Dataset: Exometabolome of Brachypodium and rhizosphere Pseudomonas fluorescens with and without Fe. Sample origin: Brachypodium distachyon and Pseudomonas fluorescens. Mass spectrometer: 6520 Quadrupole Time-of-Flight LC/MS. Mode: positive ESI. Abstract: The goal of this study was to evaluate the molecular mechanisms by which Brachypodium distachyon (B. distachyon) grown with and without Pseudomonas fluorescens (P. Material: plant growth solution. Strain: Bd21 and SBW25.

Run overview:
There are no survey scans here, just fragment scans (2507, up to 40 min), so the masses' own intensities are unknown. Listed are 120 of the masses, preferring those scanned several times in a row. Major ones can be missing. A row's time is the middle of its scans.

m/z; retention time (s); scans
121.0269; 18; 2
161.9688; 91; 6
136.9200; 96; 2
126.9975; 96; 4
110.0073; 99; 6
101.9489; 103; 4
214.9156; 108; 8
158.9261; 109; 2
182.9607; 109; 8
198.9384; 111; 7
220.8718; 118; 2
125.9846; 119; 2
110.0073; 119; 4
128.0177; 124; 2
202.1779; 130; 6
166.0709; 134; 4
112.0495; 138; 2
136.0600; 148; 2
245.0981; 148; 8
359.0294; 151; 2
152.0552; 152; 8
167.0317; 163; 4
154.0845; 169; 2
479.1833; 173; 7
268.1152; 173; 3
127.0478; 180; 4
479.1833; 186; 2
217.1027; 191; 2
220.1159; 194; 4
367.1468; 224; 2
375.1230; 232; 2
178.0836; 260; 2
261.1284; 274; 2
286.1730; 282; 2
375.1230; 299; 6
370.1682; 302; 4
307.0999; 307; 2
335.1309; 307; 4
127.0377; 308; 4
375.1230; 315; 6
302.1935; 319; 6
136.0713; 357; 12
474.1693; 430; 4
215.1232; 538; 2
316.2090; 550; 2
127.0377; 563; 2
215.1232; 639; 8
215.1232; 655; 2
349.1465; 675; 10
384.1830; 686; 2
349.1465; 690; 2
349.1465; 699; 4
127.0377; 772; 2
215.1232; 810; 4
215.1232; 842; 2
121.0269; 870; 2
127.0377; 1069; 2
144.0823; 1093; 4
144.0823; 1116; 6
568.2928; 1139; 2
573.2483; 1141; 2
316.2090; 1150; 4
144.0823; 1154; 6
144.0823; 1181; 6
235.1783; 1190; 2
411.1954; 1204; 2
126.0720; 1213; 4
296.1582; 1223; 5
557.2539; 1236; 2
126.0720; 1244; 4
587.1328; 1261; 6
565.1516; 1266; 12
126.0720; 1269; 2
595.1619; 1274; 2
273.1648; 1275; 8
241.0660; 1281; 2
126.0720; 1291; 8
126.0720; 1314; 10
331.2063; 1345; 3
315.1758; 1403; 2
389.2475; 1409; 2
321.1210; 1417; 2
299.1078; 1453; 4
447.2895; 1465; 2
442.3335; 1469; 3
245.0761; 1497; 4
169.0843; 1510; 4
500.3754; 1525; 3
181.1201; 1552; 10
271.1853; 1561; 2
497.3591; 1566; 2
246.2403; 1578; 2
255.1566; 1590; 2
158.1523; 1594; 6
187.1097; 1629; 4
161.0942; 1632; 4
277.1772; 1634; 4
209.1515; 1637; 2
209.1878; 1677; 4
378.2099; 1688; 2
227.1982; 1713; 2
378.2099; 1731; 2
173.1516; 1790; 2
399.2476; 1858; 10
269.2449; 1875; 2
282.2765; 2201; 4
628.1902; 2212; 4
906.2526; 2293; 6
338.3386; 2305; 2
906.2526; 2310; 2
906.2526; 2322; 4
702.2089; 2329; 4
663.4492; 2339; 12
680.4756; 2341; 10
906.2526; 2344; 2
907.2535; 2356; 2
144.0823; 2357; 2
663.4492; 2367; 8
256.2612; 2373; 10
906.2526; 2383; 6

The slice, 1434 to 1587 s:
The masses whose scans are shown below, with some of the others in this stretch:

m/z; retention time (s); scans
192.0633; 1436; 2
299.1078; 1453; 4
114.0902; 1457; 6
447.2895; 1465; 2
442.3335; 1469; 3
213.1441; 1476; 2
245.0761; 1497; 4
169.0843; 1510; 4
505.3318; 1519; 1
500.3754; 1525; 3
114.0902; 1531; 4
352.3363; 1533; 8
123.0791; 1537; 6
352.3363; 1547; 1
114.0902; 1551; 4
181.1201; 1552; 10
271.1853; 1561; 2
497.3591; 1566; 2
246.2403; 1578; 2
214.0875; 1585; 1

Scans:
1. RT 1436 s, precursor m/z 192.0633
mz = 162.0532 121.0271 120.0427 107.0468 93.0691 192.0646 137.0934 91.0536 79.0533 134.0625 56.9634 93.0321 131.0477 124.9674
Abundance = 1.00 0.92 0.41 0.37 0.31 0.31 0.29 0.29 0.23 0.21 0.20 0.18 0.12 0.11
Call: C10H10NO3+; most likely C10H9NO3 as [M+H]+. No structure assigned.
Candidates for C10H9NO3 [M+H]+, with the chance of each:
  15% 2-[5-(hydroxymethyl)-1,3-oxazol-2-yl]phenol, OCc1cnc(-c2ccccc2O)o1
  6% 4-[5-(hydroxymethyl)-1,3-oxazol-2-yl]phenol, OCc1cnc(-c2ccc(O)cc2)o1
  3% 3-[5-(hydroxymethyl)-1,3-oxazol-2-yl]phenol, OCc1cnc(-c2cccc(O)c2)o1
  76% not listed
Assigned peaks:
  m/z 79.0533 C6H7+
  m/z 91.0536 C7H7+
  m/z 93.0321 C6H5O+ (loss of C4H5NO2)
  m/z 93.0691 C7H9+ (loss of C3HNO3)
  m/z 120.0427 C7H6NO+ (loss of C3H4O2)
  m/z 121.0271 C7H5O2+ (loss of C3H5NO)
  m/z 131.0477 C9H7O+ (loss of CH3NO2)
  m/z 162.0532 C9H8NO2+ (loss of CH2O)
  m/z 192.0646 precursor

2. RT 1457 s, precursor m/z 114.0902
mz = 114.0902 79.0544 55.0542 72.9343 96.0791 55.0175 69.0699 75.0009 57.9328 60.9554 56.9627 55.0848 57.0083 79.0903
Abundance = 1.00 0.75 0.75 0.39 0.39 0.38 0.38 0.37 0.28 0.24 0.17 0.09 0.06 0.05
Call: Ion formula C6H12NO+; adduct and structure open.
Candidates for C6H11NO [M+H]+, with the chance of each:
  12% Caprolactam, OC1=NCCCCC1
  88% not listed
Assigned peaks:
  m/z 55.0175 C3H3O+ (loss of C3H9N)
  m/z 55.0542 C4H7+ (loss of C2H5NO)
  m/z 69.0699 C5H9+ (loss of CH3NO)
  m/z 79.0544 C6H7+ (loss of H2O + NH3)
  m/z 96.0791 C6H10N+ (loss of H2O)
  m/z 114.0902 precursor

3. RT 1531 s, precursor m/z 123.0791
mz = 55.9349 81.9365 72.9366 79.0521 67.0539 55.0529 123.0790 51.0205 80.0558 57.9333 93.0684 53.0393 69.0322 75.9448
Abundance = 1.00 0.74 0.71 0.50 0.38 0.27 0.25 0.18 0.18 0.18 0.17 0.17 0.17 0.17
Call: Tentative composition C8H11O+. Much of the strong signal is not assigned to this ion.

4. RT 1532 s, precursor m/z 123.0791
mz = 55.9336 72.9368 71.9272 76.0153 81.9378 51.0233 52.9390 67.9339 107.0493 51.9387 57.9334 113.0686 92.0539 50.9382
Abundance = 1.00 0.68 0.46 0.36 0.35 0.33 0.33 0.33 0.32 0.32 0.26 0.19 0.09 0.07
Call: Tentative composition C8H11O+. A better scan would help confirm this. Much of the strong signal is not assigned to this ion.

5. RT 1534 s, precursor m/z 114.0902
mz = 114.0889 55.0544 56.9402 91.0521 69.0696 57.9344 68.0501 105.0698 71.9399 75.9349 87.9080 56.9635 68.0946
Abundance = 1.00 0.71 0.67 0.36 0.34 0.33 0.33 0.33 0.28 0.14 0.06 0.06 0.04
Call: Mass differences fit CH3NO to 69.0696. Low-mass fragments fit 69.0696 C5H9+, 55.0544 C4H7+. No formula scored well. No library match.

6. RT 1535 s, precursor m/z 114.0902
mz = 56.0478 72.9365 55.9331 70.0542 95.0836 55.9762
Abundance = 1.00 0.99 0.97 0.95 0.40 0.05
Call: Tentative composition C6H12NO+. Much of the strong signal is not assigned to this ion.

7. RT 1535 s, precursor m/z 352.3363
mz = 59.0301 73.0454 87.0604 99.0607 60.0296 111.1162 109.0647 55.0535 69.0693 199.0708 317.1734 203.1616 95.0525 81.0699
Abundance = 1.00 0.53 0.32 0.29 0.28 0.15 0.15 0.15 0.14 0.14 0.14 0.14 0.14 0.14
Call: Low-mass fragments fit 111.1162 C8H15+, 109.0647 C7H9O+, 81.0699 C6H9+, 69.0693 C5H9+, 55.0535 C4H7+. No formula scored well. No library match.

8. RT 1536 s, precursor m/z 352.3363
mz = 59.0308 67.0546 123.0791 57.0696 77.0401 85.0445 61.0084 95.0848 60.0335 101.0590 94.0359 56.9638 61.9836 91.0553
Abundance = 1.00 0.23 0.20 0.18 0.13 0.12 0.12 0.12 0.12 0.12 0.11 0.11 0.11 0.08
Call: Low-mass fragments fit 95.0848 C7H11+, 67.0546 C5H7+, 57.0696 C4H9+. No formula scored well. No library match.

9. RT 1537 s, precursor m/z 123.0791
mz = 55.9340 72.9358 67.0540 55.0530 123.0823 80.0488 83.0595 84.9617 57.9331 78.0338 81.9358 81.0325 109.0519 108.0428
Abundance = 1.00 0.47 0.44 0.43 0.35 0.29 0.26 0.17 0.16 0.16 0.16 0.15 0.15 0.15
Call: Tentative composition C8H11O+. Much of the strong signal is not assigned to this ion.

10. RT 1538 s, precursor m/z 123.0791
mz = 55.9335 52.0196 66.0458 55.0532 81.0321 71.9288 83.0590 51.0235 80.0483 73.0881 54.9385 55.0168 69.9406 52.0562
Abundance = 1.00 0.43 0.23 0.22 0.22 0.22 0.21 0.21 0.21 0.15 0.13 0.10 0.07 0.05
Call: Tentative composition C8H11O+. A better scan would help confirm this. Much of the strong signal is not assigned to this ion.

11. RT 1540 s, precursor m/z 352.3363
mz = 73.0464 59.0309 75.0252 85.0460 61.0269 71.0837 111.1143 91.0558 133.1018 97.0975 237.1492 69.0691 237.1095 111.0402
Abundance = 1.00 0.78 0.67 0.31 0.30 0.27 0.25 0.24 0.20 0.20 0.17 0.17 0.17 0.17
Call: Low-mass fragments fit 69.0691 C5H9+, 61.0269 C2H5O2+. No formula scored well. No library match.

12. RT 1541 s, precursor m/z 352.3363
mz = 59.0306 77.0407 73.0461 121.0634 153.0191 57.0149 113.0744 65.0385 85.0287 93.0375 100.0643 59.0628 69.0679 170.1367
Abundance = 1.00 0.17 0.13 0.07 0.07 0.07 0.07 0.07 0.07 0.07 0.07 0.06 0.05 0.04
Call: Low-mass fragments fit 85.0287 C4H5O2+, 65.0385 C5H5+. No formula scored well. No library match.

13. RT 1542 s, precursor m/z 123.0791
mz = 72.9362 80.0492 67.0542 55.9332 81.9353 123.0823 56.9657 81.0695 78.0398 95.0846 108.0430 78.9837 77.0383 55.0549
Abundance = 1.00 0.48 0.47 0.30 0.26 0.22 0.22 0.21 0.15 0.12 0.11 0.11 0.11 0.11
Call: Tentative composition C8H11O+. Much of the strong signal is not assigned to this ion.

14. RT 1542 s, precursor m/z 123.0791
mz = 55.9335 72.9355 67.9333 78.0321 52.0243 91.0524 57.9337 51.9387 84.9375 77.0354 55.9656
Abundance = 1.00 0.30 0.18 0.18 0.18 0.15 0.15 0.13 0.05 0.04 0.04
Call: Tentative composition C8H11O+. A better scan would help confirm this. Much of the strong signal is not assigned to this ion.

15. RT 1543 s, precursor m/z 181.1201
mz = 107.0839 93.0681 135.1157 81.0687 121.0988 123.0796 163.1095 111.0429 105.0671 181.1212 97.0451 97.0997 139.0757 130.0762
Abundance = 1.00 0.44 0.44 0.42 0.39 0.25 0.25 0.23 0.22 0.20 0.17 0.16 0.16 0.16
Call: C11H17O2+; most likely C11H16O2 as [M+H]+. No structure assigned.
Candidates for C11H16O2 [M+H]+, with the chance of each:
  45% Dihydroactinidiolide, CC1(C)CCCC2(C)OC(=O)C=C12
  5% C=C(C)C1CC(=O)C2(C)OC2(C)C1
  5% 4-(4-methylpent-3-enyl)-2,3-dihydropyran-6-one, CC(C)=CCCC1=CC(=O)OCC1
  3% 5-methyl-2-[(Z,2S)-pent-3-en-2-yl]-2,3-dihydropyran-6-one, CC=CC(C)C1CC=C(C)C(=O)O1
  42% not listed
Assigned peaks:
  m/z 81.0687 C6H9+
  m/z 93.0681 C7H9+ (loss of C4H8O2)
  m/z 97.0997 C7H13+ (loss of C4H4O2)
  m/z 107.0839 C8H11+ (loss of C3H6O2)
  m/z 111.0429 C6H7O2+ (loss of C5H10)
  m/z 123.0796 C8H11O+ (loss of C3H6O)
  m/z 130.0762 C10H10+•
  m/z 135.1157 C10H15+ (loss of CH2O2)
  m/z 163.1095 C11H15O+ (loss of H2O)
  m/z 181.1212 precursor

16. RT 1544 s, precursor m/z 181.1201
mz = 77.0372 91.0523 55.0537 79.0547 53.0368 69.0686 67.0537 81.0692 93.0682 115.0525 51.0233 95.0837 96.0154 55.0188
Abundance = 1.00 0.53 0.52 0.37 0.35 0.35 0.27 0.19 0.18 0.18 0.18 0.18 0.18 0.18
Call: C11H17O2+; most likely C11H16O2 as [M+H]+. No structure assigned.
Candidates for C11H16O2 [M+H]+, with the chance of each:
  16% Dihydroactinidiolide, CC1(C)CCCC2(C)OC(=O)C=C12
  6% 4-(4-methylpent-3-enyl)-2,3-dihydropyran-6-one, CC(C)=CCCC1=CC(=O)OCC1
  78% not listed
Assigned peaks:
  m/z 51.0233 C4H3+
  m/z 55.0537 C4H7+
  m/z 67.0537 C5H7+
  m/z 69.0686 C5H9+
  m/z 77.0372 C6H5+
  m/z 81.0692 C6H9+
  m/z 93.0682 C7H9+ (loss of C4H8O2)
  m/z 95.0837 C7H11+ (loss of C4H6O2)
  m/z 115.0525 C9H7+

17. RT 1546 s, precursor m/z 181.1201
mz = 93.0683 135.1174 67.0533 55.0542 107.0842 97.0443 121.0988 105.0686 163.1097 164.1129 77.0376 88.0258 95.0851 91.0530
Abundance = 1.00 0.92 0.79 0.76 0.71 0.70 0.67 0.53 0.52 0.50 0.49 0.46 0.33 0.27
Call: [M+H]+ of C11H16O2; best candidate, uncertain: Dihydroactinidiolide, CC1(C)CCCC2(C)OC(=O)C=C12.
Candidates for C11H16O2 [M+H]+, with the chance of each:
  56% Dihydroactinidiolide, CC1(C)CCCC2(C)OC(=O)C=C12
  5% 3-ethyl-3-methyl-4,5,6,7-tetrahydro-2-benzofuran-1-one, CCC1(C)OC(=O)C2=C1CCCC2
  3% 3a,5,6-trimethyl-3,4,7,7a-tetrahydro-2-benzofuran-1-one, CC1=C(C)CC2(C)COC(=O)C2C1
  36% not listed
Assigned peaks:
  m/z 55.0542 C4H7+
  m/z 67.0533 C5H7+
  m/z 77.0376 C6H5+
  m/z 91.0530 C7H7+ (loss of C4H10O2)
  m/z 93.0683 C7H9+ (loss of C4H8O2)
  m/z 95.0851 C7H11+ (loss of C4H6O2)
  m/z 105.0686 C8H9+ (loss of C3H8O2)
  m/z 107.0842 C8H11+ (loss of C3H6O2)
  m/z 163.1097 C11H15O+ (loss of H2O)

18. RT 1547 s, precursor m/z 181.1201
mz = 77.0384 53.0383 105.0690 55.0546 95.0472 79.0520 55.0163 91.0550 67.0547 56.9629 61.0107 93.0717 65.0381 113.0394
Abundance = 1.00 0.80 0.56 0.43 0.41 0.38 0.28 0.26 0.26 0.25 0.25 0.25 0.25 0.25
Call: Tentative composition C11H17O2+.
Assigned peaks:
  m/z 53.0383 C4H5+
  m/z 55.0163 C3H3O+
  m/z 55.0546 C4H7+
  m/z 65.0381 C5H5+
  m/z 67.0547 C5H7+
  m/z 77.0384 C6H5+
  m/z 105.0690 C8H9+ (loss of C3H8O2)

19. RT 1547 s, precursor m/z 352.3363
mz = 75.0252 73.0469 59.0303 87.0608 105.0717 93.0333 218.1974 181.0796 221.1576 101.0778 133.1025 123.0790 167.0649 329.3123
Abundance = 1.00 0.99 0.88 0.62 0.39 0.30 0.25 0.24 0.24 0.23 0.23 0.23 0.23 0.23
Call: Low-mass fragments fit 93.0333 C6H5O+. No formula scored well. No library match.

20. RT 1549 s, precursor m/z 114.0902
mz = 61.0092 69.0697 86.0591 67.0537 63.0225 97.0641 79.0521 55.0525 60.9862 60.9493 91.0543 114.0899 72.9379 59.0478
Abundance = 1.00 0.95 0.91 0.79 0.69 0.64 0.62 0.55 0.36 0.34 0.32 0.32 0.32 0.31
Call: C6H12NO+; most likely C6H11NO as [M+H]+. No structure assigned.

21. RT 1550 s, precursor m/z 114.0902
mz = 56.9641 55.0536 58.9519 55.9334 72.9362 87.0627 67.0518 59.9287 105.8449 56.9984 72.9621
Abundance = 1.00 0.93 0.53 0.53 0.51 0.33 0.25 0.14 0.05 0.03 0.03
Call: Ion formula C6H12NO+; adduct and structure open. A better scan would help confirm this. Much of the strong signal is not assigned to this ion.

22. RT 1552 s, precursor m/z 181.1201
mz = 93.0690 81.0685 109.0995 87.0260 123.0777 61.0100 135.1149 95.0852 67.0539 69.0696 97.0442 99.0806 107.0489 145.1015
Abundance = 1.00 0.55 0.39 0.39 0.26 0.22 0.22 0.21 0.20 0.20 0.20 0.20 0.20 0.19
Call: C11H17O2+; most likely C11H16O2 as [M+H]+. No structure assigned.
Candidates for C11H16O2 [M+H]+, with the chance of each:
  15% Dihydroactinidiolide, CC1(C)CCCC2(C)OC(=O)C=C12
  6% 4-(4-methylpent-3-enyl)-2,3-dihydropyran-6-one, CC(C)=CCCC1=CC(=O)OCC1
  4% (4-prop-1-en-2-ylcyclohexen-1-yl)methyl formate, C=C(C)C1CC=C(COC=O)CC1
  75% not listed
Assigned peaks:
  m/z 67.0539 C5H7+
  m/z 69.0696 C5H9+
  m/z 81.0685 C6H9+
  m/z 93.0690 C7H9+ (loss of C4H8O2)
  m/z 95.0852 C7H11+ (loss of C4H6O2)
  m/z 99.0806 C6H11O+ (loss of C5H6O)
  m/z 107.0489 C7H7O+ (loss of C4H10O)
  m/z 109.0995 C8H13+ (loss of C3H4O2)
  m/z 135.1149 C10H15+ (loss of CH2O2)

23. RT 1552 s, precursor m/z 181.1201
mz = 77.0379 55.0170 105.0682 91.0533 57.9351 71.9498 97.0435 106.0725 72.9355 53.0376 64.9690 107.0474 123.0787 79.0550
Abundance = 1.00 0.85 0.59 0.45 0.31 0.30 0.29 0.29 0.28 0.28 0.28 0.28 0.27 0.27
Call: Tentative composition C11H17O2+.
Assigned peaks:
  m/z 53.0376 C4H5+
  m/z 55.0170 C3H3O+
  m/z 77.0379 C6H5+
  m/z 91.0533 C7H7+ (loss of C4H10O2)
  m/z 105.0682 C8H9+ (loss of C3H8O2)
  m/z 107.0474 C7H7O+ (loss of C4H10O)
  m/z 123.0787 C8H11O+ (loss of C3H6O)

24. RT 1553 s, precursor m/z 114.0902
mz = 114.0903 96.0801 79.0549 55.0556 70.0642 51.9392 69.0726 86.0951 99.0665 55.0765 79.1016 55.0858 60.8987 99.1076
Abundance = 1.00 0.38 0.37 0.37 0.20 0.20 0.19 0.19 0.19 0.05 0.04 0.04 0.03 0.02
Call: Ion formula C6H12NO+; adduct and structure open.

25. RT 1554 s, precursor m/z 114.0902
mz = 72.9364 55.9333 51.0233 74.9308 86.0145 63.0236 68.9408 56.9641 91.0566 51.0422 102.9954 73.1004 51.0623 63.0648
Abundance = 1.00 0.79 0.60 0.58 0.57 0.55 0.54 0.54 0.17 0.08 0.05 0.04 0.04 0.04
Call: Tentative composition C6H12NO+. Much of the strong signal is not assigned to this ion.

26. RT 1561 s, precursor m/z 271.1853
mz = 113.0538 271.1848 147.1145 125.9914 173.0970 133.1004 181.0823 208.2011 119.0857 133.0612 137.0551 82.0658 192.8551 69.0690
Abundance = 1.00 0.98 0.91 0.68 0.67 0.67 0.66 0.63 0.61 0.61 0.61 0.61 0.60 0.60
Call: Low-mass fragments fit 69.0690 C5H9+. No formula scored well. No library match.

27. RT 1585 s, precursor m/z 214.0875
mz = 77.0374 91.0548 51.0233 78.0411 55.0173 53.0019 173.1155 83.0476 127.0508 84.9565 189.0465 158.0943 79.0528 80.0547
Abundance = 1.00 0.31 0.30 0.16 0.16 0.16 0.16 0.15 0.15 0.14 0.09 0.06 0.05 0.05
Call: Tentative composition C10H16NO2S+.
Assigned peaks:
  m/z 51.0233 C4H3+
  m/z 53.0019 C3HO+
  m/z 55.0173 C3H3O+
  m/z 77.0374 C6H5+
  m/z 79.0528 C6H7+
  m/z 83.0476 C5H7O+

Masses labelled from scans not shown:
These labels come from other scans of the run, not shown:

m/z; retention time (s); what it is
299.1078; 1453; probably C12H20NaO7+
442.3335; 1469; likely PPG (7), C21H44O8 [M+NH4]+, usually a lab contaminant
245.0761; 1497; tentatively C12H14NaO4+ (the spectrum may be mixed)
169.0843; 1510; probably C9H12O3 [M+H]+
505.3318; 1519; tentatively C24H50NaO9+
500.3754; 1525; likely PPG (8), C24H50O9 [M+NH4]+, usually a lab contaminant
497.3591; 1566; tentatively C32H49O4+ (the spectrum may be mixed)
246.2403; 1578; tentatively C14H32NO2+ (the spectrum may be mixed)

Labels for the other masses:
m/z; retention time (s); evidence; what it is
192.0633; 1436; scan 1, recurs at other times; probably C10H9NO3 [M+H]+ (perhaps background, or a peak's tail)
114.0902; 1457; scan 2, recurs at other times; C6H12NO+ (perhaps background, or a peak's tail)
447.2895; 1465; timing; probably [M+Na]+ of the molecule that gives 442.3335 (likely PPG (7)), usually a lab contaminant
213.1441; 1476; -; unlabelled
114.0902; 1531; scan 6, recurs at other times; tentatively C6H12NO+ (the spectrum may be mixed) (perhaps background, or a peak's tail)
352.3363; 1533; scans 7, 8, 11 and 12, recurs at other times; unlabelled (perhaps background, or a peak's tail)
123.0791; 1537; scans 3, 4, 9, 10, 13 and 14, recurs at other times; tentatively C8H11O+ (the spectrum may be mixed) (perhaps background, or a peak's tail)
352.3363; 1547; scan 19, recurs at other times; unlabelled (perhaps background, or a peak's tail)
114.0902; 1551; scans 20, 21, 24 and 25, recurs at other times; probably C6H11NO [M+H]+ (perhaps background, or a peak's tail)
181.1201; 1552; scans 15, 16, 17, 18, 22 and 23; tentatively Dihydroactinidiolide, C11H16O2 [M+H]+
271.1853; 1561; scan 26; unlabelled
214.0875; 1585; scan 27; tentatively C10H16NO2S+

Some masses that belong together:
- At 1469 s, 2 masses probably come from one molecule, likely PPG (7) (C21H44O8), usually a lab contaminant: 442.3335 [M+NH4]+ and 447.2895 [M+Na]+.